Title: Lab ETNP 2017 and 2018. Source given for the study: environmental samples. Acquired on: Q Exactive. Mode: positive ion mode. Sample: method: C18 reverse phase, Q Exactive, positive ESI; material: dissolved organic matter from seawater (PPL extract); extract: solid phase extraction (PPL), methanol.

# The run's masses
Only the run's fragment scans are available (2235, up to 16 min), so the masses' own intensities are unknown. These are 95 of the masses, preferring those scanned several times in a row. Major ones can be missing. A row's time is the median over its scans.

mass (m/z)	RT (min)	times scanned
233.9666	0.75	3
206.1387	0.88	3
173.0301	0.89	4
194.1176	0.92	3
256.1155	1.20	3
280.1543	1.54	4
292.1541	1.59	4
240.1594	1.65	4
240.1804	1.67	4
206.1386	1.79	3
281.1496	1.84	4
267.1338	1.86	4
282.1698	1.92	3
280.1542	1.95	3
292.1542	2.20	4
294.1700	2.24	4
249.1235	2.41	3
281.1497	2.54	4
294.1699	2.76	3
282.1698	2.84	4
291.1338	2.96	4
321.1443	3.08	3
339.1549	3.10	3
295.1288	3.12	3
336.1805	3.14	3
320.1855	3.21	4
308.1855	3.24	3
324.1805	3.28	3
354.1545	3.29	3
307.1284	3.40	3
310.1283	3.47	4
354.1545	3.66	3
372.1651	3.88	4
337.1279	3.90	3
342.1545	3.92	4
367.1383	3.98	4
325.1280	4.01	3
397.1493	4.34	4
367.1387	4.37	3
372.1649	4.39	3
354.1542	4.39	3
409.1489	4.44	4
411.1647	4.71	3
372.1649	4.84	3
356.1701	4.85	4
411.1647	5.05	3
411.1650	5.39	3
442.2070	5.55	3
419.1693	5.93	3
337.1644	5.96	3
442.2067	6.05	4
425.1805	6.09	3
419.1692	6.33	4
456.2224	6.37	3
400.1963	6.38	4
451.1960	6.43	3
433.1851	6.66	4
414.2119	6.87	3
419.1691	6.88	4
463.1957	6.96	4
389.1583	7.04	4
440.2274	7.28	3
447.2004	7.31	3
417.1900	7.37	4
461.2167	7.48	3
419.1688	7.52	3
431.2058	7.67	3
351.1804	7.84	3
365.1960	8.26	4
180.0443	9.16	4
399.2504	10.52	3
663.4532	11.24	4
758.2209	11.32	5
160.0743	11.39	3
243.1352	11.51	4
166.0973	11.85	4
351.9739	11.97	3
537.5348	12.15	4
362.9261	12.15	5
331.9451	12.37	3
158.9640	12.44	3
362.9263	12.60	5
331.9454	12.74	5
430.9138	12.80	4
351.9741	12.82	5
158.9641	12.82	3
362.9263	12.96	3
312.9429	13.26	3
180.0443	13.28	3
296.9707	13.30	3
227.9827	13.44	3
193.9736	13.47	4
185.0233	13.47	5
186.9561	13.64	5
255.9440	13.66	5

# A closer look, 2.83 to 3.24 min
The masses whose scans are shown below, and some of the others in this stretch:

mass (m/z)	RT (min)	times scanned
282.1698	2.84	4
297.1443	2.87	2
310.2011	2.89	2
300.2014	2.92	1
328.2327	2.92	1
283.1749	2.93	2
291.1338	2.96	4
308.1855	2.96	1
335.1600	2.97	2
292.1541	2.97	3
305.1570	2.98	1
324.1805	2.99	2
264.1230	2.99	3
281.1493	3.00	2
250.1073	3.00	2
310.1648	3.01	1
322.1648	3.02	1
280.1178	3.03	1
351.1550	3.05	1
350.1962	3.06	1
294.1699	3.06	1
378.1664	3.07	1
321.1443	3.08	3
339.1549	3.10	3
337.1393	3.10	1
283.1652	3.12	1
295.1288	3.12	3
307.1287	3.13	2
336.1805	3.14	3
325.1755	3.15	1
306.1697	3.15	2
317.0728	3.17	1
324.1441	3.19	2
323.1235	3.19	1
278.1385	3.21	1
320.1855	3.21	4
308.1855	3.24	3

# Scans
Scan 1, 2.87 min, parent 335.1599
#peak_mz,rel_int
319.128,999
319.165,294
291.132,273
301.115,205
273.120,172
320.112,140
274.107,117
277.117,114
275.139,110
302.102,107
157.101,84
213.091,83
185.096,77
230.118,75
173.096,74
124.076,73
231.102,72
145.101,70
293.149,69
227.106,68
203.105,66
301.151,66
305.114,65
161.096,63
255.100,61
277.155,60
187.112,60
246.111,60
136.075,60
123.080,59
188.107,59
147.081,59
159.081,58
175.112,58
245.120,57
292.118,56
Losses from the precursor: C2H4O2 to 275.139. Fragments with one fitting formula: 173.096 C12H13O+, 157.101 C12H13+, 145.101 C11H13+, 136.075 C8H10NO+, 124.076 C7H10NO+, 123.080 C8H11O+. Formula candidates: C17H23N2O5+ 0.32.

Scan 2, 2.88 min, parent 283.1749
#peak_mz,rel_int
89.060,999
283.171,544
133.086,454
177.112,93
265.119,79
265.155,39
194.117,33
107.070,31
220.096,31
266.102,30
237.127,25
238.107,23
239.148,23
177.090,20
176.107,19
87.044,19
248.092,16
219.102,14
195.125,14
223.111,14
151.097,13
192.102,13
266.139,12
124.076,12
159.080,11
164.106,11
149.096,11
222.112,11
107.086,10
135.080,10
Putatively Hexaethylene glycol (C12H26O7, [M+H]+): OCCOCCOCCOCCOCCOCCO. Belongs to Organooxygen compounds.
Assigned peaks:
87.044 C4H7O2+
89.060 C4H9O2+ (piece *CCOCCO)
133.086 C6H13O3+ (piece *CCOCCOCCO)
151.097 C6H15O4+ (piece *OCCOCCOCCO)
177.112 C8H17O4+ (piece *CCOCCOCCOCCO)
239.148 C10H23O6+ (C2H4O lost)

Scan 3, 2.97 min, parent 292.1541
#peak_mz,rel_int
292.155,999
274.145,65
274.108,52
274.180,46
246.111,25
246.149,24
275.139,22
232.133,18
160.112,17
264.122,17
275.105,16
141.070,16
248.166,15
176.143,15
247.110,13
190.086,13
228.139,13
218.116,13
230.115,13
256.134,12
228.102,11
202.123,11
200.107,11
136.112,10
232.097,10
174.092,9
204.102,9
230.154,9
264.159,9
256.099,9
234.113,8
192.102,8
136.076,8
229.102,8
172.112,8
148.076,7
Likely formula C16H21NO4 ([M+H]+, ion C16H22NO4+).

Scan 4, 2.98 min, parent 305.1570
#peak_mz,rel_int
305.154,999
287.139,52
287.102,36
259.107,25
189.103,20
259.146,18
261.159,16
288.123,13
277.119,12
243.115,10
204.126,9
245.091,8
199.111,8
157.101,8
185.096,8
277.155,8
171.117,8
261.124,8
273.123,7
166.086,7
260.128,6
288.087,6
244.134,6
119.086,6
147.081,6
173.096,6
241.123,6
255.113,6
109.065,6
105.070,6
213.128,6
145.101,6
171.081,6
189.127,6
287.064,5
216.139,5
Comes out with scan 2, and together they fit one molecule, C12H26O7, as [M+H]+ there and [M+Na]+ here. From this scan alone: Fragments with one fitting formula: 171.117 C13H15+, 157.101 C12H13+, 145.101 C11H13+, 119.086 C9H11+, 109.065 C7H9O+, 105.070 C8H9+.

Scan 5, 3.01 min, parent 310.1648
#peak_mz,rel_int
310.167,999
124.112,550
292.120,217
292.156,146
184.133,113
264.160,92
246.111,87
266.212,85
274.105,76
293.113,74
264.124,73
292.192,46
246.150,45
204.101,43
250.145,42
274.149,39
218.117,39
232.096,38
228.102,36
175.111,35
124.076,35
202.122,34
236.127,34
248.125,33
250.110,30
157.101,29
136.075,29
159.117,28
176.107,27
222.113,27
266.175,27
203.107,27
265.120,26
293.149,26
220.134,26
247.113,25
The ion is C16H24NO5+. Another ion of the same compound would help confirm this.

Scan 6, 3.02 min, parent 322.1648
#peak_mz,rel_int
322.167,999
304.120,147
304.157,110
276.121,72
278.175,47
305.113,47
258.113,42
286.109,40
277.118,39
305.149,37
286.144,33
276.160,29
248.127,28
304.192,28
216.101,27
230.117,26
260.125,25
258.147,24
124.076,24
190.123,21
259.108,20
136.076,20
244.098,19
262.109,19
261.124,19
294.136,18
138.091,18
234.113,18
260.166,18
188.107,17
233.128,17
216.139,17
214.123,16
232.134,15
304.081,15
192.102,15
Losses from the precursor: 2 H2O to 286.144, CO2 to 278.175, CH2O2 to 276.160, C5H8O4 to 190.123. Fragments with one fitting formula: 138.091 C8H12NO+, 136.076 C8H10NO+, 124.076 C7H10NO+.

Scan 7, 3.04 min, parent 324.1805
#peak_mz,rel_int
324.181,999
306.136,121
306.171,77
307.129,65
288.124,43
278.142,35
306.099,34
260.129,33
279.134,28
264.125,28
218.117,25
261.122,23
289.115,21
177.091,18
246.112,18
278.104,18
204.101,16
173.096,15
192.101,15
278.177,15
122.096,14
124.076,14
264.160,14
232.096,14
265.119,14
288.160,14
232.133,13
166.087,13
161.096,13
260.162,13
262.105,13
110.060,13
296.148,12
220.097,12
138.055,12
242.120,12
Ion formula probably C17H26NO5+.

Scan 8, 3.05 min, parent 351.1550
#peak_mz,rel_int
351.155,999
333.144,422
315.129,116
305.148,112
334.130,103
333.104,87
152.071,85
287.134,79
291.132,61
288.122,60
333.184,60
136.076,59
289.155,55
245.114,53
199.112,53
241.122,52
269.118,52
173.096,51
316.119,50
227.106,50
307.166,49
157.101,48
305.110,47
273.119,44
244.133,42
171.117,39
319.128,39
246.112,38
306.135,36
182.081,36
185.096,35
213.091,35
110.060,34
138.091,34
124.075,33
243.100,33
Likely formula C17H22N2O6 ([M+H]+, ion C17H23N2O6+).
Structure candidates for C17H22N2O6 [M+H]+, most likely first:
NC1C2C(CC(=O)O)OCC=C3CN4CCC1(C(=O)C(=O)O)C4CC32: 0.13
something else: 0.87
Assigned peaks:
110.060 C6H8NO+
124.075 C7H10NO+
136.076 C8H10NO+
138.091 C8H12NO+
152.071 C8H10NO2+
157.101 C12H13+
171.117 C13H15+
173.096 C12H13O+
182.081 C9H12NO3+
185.096 C13H13O+
199.112 C14H15O+
213.091 C14H13O2+
227.106 C15H15O2+
241.122 C16H17O2+
244.133 C15H18NO2+
245.114 C10H17N2O5+
246.112 C14H16NO3+
289.155 C16H21N2O3+ (CH2O3 lost)
307.166 C16H23N2O4+ (CO2 lost)
319.128 C16H19N2O5+ (CH4O lost)
333.144 C17H21N2O5+ (H2O lost)
351.155 C17H23N2O6+ precursor

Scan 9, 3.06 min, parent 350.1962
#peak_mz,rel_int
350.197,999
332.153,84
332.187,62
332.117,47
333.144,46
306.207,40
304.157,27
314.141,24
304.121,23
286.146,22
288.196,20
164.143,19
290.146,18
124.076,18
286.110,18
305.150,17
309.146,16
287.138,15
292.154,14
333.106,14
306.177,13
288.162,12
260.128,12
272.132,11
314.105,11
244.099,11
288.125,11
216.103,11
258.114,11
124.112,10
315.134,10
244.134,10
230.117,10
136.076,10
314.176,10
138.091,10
Ion formula probably C19H28NO5+. This scan alone may not settle the call.

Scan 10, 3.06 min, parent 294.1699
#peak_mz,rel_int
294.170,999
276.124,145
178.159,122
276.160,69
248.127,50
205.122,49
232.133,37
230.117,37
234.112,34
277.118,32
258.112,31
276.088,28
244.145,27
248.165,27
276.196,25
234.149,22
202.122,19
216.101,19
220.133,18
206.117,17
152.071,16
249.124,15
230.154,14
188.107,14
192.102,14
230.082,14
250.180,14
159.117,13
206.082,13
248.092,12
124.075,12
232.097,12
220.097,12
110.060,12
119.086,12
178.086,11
The ion is C16H24NO4+.
Assigned peaks:
110.060 C6H8NO+
119.086 C9H11+
124.075 C7H10NO+
152.071 C8H10NO2+
159.117 C12H15+
178.086 C10H12NO2+
178.159 C12H20N+
188.107 C12H14NO+
192.102 C11H14NO2+
202.122 C13H16NO+ (C3H8O3 lost)
205.122 C13H17O2+ (C3H7NO2 lost)
206.117 C12H16NO2+ (C4H8O2 lost)
220.097 C12H14NO3+ (C4H10O lost)
220.133 C13H18NO2+ (C3H6O2 lost)
230.117 C14H16NO2+
230.154 C15H20NO+ (CH2O2 + H2O lost)
232.097 C13H14NO3+
232.133 C14H18NO2+ (C2H6O2 lost)
234.112 C13H16NO3+ (C3H8O lost)
234.149 C14H20NO2+ (C2H4O2 lost)
248.165 C15H22NO2+ (CH2O2 lost)
250.180 C15H24NO2+ (CO2 lost)
276.160 C16H22NO3+ (H2O lost)
294.170 C16H24NO4+ precursor

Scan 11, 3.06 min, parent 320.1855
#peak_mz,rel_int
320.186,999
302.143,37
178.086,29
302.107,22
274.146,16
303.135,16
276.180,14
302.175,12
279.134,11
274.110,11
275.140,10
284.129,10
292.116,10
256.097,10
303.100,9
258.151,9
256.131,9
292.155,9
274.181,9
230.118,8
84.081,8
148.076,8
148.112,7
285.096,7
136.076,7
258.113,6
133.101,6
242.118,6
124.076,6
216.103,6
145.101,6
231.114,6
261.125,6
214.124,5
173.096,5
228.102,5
Ion formula probably C18H26NO4+. This scan alone may not settle the call.

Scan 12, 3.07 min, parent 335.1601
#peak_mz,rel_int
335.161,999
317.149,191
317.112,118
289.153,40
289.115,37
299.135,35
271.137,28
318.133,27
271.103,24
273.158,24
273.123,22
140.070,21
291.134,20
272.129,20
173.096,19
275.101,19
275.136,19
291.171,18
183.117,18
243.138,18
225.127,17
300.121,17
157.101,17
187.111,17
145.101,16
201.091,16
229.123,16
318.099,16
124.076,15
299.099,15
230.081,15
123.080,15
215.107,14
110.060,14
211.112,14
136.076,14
Ion formula probably C17H23N2O5+. The call may need more than this one scan.

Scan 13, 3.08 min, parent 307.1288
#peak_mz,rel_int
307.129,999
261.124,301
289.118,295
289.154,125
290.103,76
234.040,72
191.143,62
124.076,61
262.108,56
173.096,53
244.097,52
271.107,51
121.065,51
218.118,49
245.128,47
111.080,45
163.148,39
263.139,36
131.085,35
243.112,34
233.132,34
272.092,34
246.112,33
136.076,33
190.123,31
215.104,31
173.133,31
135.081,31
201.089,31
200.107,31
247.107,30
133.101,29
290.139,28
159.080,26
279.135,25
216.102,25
Ion formula probably C15H19N2O5+. Possibly formed in the source.
Assigned peaks:
111.080 C7H11O+
121.065 C8H9O+
124.076 C7H10NO+
131.085 C10H11+
133.101 C10H13+
135.081 C9H11O+
136.076 C8H10NO+
159.080 C11H11O+
163.148 C12H19+
173.096 C12H13O+
173.133 C13H17+
190.123 C12H16NO+
191.143 C13H19O+
200.107 C13H14NO+
215.104 C9H15N2O4+ (C6H4O lost)
216.102 C13H14NO2+ (C2H5NO3 lost)
218.118 C13H16NO2+ (C2H3NO3 lost)
234.040 C11H8NO5+ (C4H11N lost)
244.097 C14H14NO3+ (CH5NO2 lost)
245.128 C14H17N2O2+ (CH2O3 lost)
246.112 C14H16NO3+ (CH3NO2 lost)
247.107 C13H15N2O3+ (C2H4O2 lost)
261.124 C14H17N2O3+ (CH2O2 lost)
262.108 C14H16NO4+ (CH3NO lost)
263.139 C14H19N2O3+ (CO2 lost)
271.107 C15H15N2O3+ (2 H2O lost)
272.092 C15H14NO4+ (H2O + NH3 lost)
289.118 C15H17N2O4+ (H2O lost)
290.103 C15H16NO5+ (NH3 lost)
307.129 C15H19N2O5+ precursor

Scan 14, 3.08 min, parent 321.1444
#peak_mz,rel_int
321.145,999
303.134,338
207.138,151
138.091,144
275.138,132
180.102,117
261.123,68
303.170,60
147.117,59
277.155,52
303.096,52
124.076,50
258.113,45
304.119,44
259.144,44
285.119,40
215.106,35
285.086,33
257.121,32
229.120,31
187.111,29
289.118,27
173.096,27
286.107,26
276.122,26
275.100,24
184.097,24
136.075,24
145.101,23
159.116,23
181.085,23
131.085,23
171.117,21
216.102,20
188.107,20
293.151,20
The ion is C16H21N2O5+. This scan alone may not settle the call.
Assigned peaks:
124.076 C7H10NO+
131.085 C10H11+
136.075 C8H10NO+
138.091 C8H12NO+
145.101 C11H13+
147.117 C11H15+
159.116 C12H15+
171.117 C13H15+
173.096 C12H13O+
180.102 C10H14NO2+
181.085 C10H13O3+
184.097 C9H14NO3+
187.111 C13H15O+
188.107 C12H14NO+
207.138 C13H19O2+
216.102 C13H14NO2+
258.113 C15H16NO3+ (CH5NO2 lost)
259.144 C15H19N2O2+ (CH2O3 lost)
261.123 C14H17N2O3+ (C2H4O2 lost)
275.138 C15H19N2O3+ (CH2O2 lost)
276.122 C15H18NO4+ (CH3NO lost)
277.155 C15H21N2O3+ (CO2 lost)
286.107 C16H16NO4+ (H2O + NH3 lost)
289.118 C15H17N2O4+ (CH4O lost)
303.134 C16H19N2O4+ (H2O lost)
321.145 C16H21N2O5+ precursor

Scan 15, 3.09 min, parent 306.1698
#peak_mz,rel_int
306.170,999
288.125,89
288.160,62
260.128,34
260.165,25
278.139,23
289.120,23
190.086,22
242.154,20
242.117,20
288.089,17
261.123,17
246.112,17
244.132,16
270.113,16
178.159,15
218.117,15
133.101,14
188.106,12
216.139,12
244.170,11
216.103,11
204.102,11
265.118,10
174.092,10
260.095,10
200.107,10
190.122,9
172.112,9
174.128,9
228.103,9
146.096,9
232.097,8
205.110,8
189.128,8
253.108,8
The ion is C17H24NO4+.
Assigned peaks:
133.101 C10H13+
146.096 C10H12N+
172.112 C12H14N+
174.092 C11H12NO+
174.128 C12H16N+
178.159 C12H20N+
189.128 C13H17O+
190.086 C11H12NO2+
190.122 C12H16NO+
200.107 C13H14NO+
204.102 C12H14NO2+
216.103 C13H14NO2+ (C4H10O2 lost)
218.117 C13H16NO2+ (C4H8O2 lost)
228.103 C14H14NO2+
232.097 C13H14NO3+ (C4H10O lost)
242.117 C15H16NO2+
242.154 C16H20NO+ (CH2O2 + H2O lost)
244.170 C16H22NO+ (CH2O3 lost)
246.112 C14H16NO3+ (C3H8O lost)
260.128 C15H18NO3+ (C2H6O lost)
260.165 C16H22NO2+ (CH2O2 lost)
278.139 C15H20NO4+ (C2H4 lost)
288.160 C17H22NO3+ (H2O lost)
306.170 C17H24NO4+ precursor

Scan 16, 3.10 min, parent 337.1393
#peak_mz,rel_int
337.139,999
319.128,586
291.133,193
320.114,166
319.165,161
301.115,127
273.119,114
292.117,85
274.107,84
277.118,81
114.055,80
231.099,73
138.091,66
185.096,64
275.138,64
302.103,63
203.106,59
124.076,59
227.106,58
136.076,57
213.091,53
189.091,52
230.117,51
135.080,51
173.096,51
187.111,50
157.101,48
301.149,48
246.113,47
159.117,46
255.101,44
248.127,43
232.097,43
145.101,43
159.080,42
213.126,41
Ion formula probably C16H21N2O6+.
Assigned peaks:
114.055 C5H8NO2+
124.076 C7H10NO+
135.080 C9H11O+
136.076 C8H10NO+
138.091 C8H12NO+
145.101 C11H13+
157.101 C12H13+
159.080 C11H11O+
159.117 C12H15+
173.096 C12H13O+
185.096 C13H13O+
187.111 C13H15O+
189.091 C12H13O2+
203.106 C13H15O2+
213.091 C14H13O2+
227.106 C15H15O2+
230.117 C14H16NO2+
232.097 C13H14NO3+
246.113 C14H16NO3+ (C2H5NO3 lost)
274.107 C15H16NO4+ (CH5NO2 lost)
275.138 C15H19N2O3+ (CH2O3 lost)
277.118 C14H17N2O4+ (C2H4O2 lost)
291.133 C15H19N2O4+ (CH2O2 lost)
302.103 C16H16NO5+ (H2O + NH3 lost)
319.128 C16H19N2O5+ (H2O lost)
320.114 C16H18NO6+ (NH3 lost)
337.139 C16H21N2O6+ precursor

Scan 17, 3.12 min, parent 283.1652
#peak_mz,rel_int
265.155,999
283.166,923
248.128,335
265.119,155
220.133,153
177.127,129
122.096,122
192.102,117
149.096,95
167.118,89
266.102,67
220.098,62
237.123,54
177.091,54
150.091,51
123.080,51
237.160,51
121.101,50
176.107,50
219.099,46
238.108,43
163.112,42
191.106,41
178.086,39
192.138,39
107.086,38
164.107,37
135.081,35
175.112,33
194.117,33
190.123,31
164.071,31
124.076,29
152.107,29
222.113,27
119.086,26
Ion formula probably C14H23N2O4+.
Assigned peaks:
121.101 C9H13+
122.096 C8H12N+
123.080 C8H11O+
149.096 C10H13O+
150.091 C9H12NO+
163.112 C11H15O+
167.118 C9H15N2O+
176.107 C11H14NO+
177.091 C11H13O2+
177.127 C12H17O+
191.106 C12H15O2+ (C2H8N2O2 lost)
192.102 C11H14NO2+ (C3H9NO2 lost)
220.133 C13H18NO2+ (CH5NO2 lost)
237.123 C12H17N2O3+ (C2H6O lost)
237.160 C13H21N2O2+ (CH2O2 lost)
238.108 C12H16NO4+ (C2H7N lost)
248.128 C14H18NO3+ (H2O + NH3 lost)
265.155 C14H21N2O3+ (H2O lost)
283.166 C14H23N2O4+ precursor

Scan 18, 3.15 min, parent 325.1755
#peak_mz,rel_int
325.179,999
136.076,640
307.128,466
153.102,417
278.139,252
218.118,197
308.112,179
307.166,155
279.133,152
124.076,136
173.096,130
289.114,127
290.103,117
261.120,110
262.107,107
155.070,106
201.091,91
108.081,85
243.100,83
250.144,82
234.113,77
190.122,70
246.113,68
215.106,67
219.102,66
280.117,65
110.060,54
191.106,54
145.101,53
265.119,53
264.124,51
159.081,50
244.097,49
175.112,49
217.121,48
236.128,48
Losses from the precursor: H2O to 307.166, C2H6O to 279.133, C2H5NO2 to 250.144, C3H9NO2 to 234.113. Fragments with one fitting formula: 155.070 C8H11O3+, 153.102 C8H13N2O+, 145.101 C11H13+, 136.076 C8H10NO+, 124.076 C7H10NO+, 110.060 C6H8NO+, 108.081 C7H10N+. Possible markers: 136.076 (tyrosine immonium).

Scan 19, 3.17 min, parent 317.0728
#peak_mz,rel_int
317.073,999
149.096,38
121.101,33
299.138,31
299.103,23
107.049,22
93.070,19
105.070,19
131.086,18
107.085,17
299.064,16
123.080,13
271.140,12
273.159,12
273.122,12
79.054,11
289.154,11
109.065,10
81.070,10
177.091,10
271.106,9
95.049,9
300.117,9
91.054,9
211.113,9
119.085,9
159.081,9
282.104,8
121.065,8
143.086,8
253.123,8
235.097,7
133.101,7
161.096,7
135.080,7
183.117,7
Fragments with one fitting formula: 135.080 C9H11O+, 123.080 C8H11O+, 121.065 C8H9O+, 109.065 C7H9O+, 107.085 C8H11+, 107.049 C7H7O+, 105.070 C8H9+, 95.049 C6H7O+, 93.070 C7H9+, 91.054 C7H7+, 81.070 C6H9+, 79.054 C6H7+. Possible markers: 91.054 (benzyl or tropylium).

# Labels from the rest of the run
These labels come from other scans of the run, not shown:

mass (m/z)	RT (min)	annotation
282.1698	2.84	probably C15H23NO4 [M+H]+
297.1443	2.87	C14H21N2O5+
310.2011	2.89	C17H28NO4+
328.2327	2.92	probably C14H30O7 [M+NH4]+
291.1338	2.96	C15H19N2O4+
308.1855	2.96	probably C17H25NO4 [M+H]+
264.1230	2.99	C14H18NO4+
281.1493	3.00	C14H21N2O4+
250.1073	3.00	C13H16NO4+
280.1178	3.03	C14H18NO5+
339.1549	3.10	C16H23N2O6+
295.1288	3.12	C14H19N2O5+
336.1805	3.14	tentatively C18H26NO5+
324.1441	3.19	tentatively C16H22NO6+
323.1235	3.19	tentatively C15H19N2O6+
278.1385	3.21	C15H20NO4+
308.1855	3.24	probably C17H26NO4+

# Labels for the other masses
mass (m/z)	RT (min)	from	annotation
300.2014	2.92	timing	probably [M+NH4]+ of the molecule that gives 283.1749 (putatively Hexaethylene glycol), usually a lab contaminant
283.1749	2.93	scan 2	putatively Hexaethylene glycol, C12H26O7 [M+H]+, usually a lab contaminant
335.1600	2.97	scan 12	tentatively C17H23N2O5+
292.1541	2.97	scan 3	probably C16H21NO4 [M+H]+
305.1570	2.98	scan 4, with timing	probably [M+Na]+ of the molecule that gives 283.1749 (putatively Hexaethylene glycol), usually a lab contaminant
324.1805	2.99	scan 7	tentatively C17H26NO5+
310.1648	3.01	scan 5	probably C16H24NO5+
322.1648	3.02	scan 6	unlabelled
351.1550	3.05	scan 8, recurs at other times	probably C17H22N2O6 [M+H]+ (perhaps background, or a peak's tail)
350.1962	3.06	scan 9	tentatively C19H28NO5+
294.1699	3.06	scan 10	C16H24NO4+
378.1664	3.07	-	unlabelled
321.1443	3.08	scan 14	probably C16H21N2O5+
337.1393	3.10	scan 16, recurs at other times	tentatively C16H21N2O6+ (perhaps background, or a peak's tail)
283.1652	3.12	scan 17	tentatively C14H23N2O4+
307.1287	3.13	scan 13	tentatively C15H19N2O5+
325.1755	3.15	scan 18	unlabelled
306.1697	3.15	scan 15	C17H24NO4+
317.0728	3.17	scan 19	unlabelled
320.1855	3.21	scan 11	tentatively C18H26NO4+

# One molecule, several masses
- At 2.93 min, 3 masses probably come from one molecule, putatively Hexaethylene glycol (C12H26O7), usually a lab contaminant: 283.1749 [M+H]+, 305.1570 [M+Na]+ and 300.2014 [M+NH4]+.